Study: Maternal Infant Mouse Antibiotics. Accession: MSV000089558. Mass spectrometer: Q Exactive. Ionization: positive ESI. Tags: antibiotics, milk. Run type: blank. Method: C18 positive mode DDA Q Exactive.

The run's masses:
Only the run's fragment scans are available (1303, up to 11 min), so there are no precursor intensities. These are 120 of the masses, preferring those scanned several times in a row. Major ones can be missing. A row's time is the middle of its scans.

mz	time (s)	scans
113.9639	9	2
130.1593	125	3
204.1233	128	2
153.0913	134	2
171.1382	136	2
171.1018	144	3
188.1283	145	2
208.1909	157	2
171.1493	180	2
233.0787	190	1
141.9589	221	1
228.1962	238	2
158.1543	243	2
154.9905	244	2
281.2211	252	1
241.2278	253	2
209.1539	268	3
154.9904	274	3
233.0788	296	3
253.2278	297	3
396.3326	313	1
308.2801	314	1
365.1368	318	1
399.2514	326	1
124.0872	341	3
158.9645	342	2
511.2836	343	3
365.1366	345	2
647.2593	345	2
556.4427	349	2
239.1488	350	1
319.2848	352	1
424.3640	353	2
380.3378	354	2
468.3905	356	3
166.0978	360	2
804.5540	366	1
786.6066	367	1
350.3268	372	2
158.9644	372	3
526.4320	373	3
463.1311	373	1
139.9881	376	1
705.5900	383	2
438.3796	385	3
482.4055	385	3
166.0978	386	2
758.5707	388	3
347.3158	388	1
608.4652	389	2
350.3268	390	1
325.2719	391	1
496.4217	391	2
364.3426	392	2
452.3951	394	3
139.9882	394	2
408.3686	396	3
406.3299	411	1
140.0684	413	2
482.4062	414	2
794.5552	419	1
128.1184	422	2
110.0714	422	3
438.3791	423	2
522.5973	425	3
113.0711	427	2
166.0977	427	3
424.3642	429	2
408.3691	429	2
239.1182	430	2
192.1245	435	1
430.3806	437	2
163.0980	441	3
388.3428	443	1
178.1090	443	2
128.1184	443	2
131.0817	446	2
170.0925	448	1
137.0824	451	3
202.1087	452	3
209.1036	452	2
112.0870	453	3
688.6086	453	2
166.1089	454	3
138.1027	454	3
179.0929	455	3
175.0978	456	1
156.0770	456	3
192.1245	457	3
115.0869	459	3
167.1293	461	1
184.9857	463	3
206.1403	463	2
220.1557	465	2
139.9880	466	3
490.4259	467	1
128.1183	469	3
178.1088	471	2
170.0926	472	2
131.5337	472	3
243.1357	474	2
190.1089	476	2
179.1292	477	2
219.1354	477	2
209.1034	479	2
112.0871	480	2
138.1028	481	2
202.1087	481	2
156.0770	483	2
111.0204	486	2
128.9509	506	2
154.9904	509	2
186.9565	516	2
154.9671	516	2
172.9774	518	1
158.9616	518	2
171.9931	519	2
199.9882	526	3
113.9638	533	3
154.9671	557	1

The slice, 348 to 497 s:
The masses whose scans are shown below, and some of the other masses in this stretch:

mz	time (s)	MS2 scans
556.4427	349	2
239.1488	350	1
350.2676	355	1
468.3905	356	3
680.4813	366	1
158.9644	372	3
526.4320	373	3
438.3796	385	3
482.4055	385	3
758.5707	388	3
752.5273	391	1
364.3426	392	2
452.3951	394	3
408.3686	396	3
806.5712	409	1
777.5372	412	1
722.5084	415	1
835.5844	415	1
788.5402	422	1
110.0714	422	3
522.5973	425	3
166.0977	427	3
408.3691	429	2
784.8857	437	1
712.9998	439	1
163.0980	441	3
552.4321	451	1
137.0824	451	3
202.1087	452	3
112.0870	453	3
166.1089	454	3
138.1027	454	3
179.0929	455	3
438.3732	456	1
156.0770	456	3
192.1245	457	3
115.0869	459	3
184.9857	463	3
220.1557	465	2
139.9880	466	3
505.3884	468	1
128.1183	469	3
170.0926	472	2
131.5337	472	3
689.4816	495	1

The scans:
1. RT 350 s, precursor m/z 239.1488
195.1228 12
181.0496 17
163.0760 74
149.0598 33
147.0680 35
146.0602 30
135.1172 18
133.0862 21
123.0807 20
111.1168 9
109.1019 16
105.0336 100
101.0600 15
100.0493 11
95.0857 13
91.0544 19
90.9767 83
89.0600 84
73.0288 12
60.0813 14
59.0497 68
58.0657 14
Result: Best ion formula, uncertain: C10H23O6+. May be an in-source fragment.
Peak assignments: 195.1228 C8H19O5+; 133.0862 C6H13O3+; 123.0807 C8H11O+; 111.1168 C8H15+; 109.1019 C8H13+; 105.0336 C7H5O+; 101.0600 C5H9O2+; 95.0857 C7H11+; 91.0544 C7H7+; 89.0600 C4H9O2+; 73.0288 C3H5O2+; 59.0497 C3H7O+

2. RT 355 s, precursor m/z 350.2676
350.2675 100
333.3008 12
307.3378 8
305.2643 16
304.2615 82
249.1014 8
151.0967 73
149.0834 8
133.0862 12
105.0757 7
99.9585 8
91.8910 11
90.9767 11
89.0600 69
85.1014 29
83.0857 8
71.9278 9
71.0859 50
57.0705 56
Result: Best ion formula, uncertain: C19H37NNaO3+. Another ion of the same compound would help confirm this.
Peak assignments: 350.2675 precursor; 304.2615 C18H35NNaO+; 85.1014 C6H13+; 83.0857 C6H11+; 71.0859 C5H11+; 57.0705 C4H9+

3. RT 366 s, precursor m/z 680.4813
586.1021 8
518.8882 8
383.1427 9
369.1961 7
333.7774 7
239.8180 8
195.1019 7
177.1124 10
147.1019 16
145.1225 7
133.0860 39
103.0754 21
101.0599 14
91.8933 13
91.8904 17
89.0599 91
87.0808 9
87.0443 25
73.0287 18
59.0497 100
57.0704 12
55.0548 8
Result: Best ion formula, uncertain: C42H67NO4P+. A better scan would help confirm this.

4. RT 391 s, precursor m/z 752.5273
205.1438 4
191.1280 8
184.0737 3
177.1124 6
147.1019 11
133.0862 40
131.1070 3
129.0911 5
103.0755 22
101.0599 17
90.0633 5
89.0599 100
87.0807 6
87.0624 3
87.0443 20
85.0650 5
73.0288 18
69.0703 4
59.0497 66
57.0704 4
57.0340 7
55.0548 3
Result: Fragments with one fitting formula: 147.1019 C7H15O3+, 133.0862 C6H13O3+, 129.0911 C7H13O2+, 103.0755 C5H11O2+, 101.0599 C5H9O2+, 89.0599 C4H9O2+, 87.0807 C5H11O+, 87.0443 C4H7O2+, 85.0650 C5H9O+, 73.0288 C3H5O2+, 59.0497 C3H7O+, 57.0340 C3H5O+. Commonly read as 133.0862 (polyethylene glycol unit), 89.0599 (polyethylene glycol unit), though other structures fit.

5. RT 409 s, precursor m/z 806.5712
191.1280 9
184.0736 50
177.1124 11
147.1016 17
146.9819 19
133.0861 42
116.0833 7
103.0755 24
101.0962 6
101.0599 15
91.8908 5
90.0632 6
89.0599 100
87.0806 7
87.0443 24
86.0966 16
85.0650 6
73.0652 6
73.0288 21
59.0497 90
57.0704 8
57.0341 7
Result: Likely the lipid PC 38:6 (C46H80NO8P, [M+H]+). A better scan would help confirm this.
Peak assignments: 191.1280 C9H19O4+; 184.0736 C5H15NO4P+; 147.1016 C7H15O3+; 103.0755 C5H11O2+; 101.0962 C6H13O+; 101.0599 C5H9O2+; 87.0806 C5H11O+; 87.0443 C4H7O2+; 86.0966 C5H12N+; 85.0650 C5H9O+; 73.0652 C4H9O+; 73.0288 C3H5O2+; 59.0497 C3H7O+; 57.0704 C4H9+; 57.0341 C3H5O+

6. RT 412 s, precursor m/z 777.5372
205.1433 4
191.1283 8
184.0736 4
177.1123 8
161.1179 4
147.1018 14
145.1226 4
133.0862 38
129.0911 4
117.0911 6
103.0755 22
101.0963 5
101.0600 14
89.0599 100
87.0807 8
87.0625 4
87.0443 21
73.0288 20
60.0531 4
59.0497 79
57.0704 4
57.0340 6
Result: Fragments with one fitting formula: 147.1018 C7H15O3+, 133.0862 C6H13O3+, 117.0911 C6H13O2+, 103.0755 C5H11O2+, 101.0600 C5H9O2+, 89.0599 C4H9O2+, 87.0807 C5H11O+, 87.0443 C4H7O2+, 73.0288 C3H5O2+, 59.0497 C3H7O+, 57.0340 C3H5O+. Commonly read as 133.0862 (polyethylene glycol unit), 89.0599 (polyethylene glycol unit), though other structures fit.

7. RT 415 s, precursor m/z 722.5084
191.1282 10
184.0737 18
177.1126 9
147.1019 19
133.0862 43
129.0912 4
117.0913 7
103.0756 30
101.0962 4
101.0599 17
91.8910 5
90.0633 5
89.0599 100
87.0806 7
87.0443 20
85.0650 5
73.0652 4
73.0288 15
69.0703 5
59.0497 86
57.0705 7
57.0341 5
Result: Fragments with one fitting formula: 147.1019 C7H15O3+, 133.0862 C6H13O3+, 117.0913 C6H13O2+, 103.0756 C5H11O2+, 101.0599 C5H9O2+, 89.0599 C4H9O2+, 87.0806 C5H11O+, 87.0443 C4H7O2+, 73.0288 C3H5O2+, 59.0497 C3H7O+, 57.0705 C4H9+. Commonly read as 133.0862 (polyethylene glycol unit), 89.0599 (polyethylene glycol unit), though other structures fit.

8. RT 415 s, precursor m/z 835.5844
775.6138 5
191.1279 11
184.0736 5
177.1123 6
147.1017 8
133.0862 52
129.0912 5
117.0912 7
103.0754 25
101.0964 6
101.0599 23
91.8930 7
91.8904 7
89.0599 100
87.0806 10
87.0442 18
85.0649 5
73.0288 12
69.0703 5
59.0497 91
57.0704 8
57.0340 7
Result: Fragments with one fitting formula: 147.1017 C7H15O3+, 133.0862 C6H13O3+, 129.0912 C7H13O2+, 117.0912 C6H13O2+, 103.0754 C5H11O2+, 101.0964 C6H13O+, 101.0599 C5H9O2+, 89.0599 C4H9O2+, 87.0806 C5H11O+, 87.0442 C4H7O2+, 85.0649 C5H9O+, 73.0288 C3H5O2+, 69.0703 C5H9+, 59.0497 C3H7O+, 57.0704 C4H9+, 57.0340 C3H5O+. Commonly read as 133.0862 (polyethylene glycol unit), 89.0599 (polyethylene glycol unit), though other structures fit.

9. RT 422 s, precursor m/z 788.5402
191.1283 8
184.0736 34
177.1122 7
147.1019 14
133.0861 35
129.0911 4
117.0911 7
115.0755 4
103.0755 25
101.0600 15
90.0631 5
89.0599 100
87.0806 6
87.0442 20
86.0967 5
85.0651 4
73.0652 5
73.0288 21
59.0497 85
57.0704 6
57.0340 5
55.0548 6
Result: Fragments with one fitting formula: 147.1019 C7H15O3+, 133.0861 C6H13O3+, 117.0911 C6H13O2+, 103.0755 C5H11O2+, 101.0600 C5H9O2+, 89.0599 C4H9O2+, 87.0806 C5H11O+, 87.0442 C4H7O2+, 86.0967 C5H12N+, 73.0288 C3H5O2+, 59.0497 C3H7O+, 57.0704 C4H9+, 57.0340 C3H5O+, 55.0548 C4H7+. Commonly read as 133.0861 (polyethylene glycol unit), 89.0599 (polyethylene glycol unit), though other structures fit.

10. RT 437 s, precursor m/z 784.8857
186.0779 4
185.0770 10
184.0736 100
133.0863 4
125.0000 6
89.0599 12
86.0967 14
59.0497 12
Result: Fragments with one fitting formula: 89.0599 C4H9O2+, 86.0967 C5H12N+, 59.0497 C3H7O+.

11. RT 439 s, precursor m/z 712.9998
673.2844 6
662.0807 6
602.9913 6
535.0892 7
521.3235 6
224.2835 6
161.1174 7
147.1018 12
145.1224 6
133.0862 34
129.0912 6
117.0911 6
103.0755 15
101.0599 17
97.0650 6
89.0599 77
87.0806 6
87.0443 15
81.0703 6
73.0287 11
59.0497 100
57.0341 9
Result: Fragments with one fitting formula: 161.1174 C8H17O3+, 147.1018 C7H15O3+, 145.1224 C8H17O2+, 133.0862 C6H13O3+, 129.0912 C7H13O2+, 117.0911 C6H13O2+, 103.0755 C5H11O2+, 101.0599 C5H9O2+, 97.0650 C6H9O+, 89.0599 C4H9O2+, 87.0806 C5H11O+, 87.0443 C4H7O2+, 81.0703 C6H9+, 73.0287 C3H5O2+, 59.0497 C3H7O+, 57.0341 C3H5O+. Commonly read as 133.0862 (polyethylene glycol unit), 89.0599 (polyethylene glycol unit), though other structures fit.

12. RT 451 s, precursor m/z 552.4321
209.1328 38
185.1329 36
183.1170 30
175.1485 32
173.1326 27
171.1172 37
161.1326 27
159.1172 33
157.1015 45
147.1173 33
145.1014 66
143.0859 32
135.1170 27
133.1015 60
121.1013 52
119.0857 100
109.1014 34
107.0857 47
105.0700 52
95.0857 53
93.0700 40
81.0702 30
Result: Candidate ion formulas, none certain: C38H54N3+, score 0.21. Fragments with one fitting formula: 173.1326 C13H17+, 171.1172 C13H15+, 161.1326 C12H17+, 159.1172 C12H15+, 157.1015 C12H13+, 147.1173 C11H15+, 145.1014 C11H13+, 143.0859 C11H11+, 135.1170 C10H15+, 133.1015 C10H13+, 121.1013 C9H13+, 119.0857 C9H11+, 109.1014 C8H13+, 107.0857 C8H11+, 105.0700 C8H9+, 95.0857 C7H11+, 93.0700 C7H9+, 81.0702 C6H9+.

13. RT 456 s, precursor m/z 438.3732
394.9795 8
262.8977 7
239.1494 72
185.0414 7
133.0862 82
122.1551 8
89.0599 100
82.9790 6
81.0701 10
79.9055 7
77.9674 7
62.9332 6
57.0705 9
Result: Fragments with one fitting formula: 133.0862 C6H13O3+, 89.0599 C4H9O2+, 81.0701 C6H9+, 57.0705 C4H9+. Commonly read as 133.0862 (polyethylene glycol unit), 89.0599 (polyethylene glycol unit), though other structures fit.

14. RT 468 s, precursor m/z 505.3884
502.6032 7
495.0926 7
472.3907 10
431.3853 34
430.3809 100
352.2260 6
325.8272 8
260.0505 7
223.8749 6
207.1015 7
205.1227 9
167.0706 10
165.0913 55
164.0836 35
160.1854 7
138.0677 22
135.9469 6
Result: Candidate ion formulas, none certain: C31H53O5+, score 0.39.

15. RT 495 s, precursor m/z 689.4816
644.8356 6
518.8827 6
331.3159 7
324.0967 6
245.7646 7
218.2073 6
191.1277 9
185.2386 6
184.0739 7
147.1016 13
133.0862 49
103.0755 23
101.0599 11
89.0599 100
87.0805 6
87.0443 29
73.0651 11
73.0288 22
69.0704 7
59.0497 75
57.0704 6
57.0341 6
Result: Fragments with one fitting formula: 147.1016 C7H15O3+, 133.0862 C6H13O3+, 103.0755 C5H11O2+, 101.0599 C5H9O2+, 89.0599 C4H9O2+, 87.0805 C5H11O+, 87.0443 C4H7O2+, 73.0651 C4H9O+, 73.0288 C3H5O2+, 69.0704 C5H9+, 59.0497 C3H7O+, 57.0704 C4H9+, 57.0341 C3H5O+. Commonly read as 133.0862 (polyethylene glycol unit), 89.0599 (polyethylene glycol unit), though other structures fit.

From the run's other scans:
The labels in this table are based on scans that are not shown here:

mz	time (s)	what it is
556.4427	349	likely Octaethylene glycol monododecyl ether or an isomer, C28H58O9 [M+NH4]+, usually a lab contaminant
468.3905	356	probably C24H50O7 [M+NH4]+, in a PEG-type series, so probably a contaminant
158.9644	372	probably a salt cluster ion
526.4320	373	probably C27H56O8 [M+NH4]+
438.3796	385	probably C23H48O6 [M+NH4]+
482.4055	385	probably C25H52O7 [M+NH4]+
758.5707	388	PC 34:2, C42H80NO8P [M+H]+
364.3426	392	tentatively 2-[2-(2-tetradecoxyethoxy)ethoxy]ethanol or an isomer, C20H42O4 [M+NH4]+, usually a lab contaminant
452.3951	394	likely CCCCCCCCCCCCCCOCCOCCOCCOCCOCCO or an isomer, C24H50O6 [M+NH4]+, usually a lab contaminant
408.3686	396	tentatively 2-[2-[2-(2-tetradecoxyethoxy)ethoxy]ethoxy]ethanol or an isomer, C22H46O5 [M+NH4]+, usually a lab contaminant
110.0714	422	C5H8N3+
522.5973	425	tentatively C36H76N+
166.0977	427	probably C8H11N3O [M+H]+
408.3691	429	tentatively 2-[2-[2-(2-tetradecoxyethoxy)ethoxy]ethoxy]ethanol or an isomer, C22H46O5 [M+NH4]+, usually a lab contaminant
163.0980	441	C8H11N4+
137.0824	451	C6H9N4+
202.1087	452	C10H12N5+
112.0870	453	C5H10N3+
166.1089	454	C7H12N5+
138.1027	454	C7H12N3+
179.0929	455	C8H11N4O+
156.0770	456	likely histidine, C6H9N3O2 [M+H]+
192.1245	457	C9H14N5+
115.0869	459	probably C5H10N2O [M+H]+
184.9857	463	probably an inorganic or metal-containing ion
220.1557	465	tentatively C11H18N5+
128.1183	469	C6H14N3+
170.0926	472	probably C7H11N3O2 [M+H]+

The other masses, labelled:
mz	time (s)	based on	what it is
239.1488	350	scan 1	tentatively C10H23O6+
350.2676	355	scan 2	tentatively C19H37NNaO3+
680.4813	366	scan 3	tentatively C42H67NO4P+
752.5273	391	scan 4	unknown
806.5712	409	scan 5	likely PC 38:6, C46H80NO8P [M+H]+
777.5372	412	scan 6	unknown
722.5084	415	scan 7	unknown
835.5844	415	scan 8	unknown
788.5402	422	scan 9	unknown
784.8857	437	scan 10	unknown
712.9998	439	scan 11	unknown
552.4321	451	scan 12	unknown
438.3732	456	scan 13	unknown
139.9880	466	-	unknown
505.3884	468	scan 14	unknown
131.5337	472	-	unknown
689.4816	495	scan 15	unknown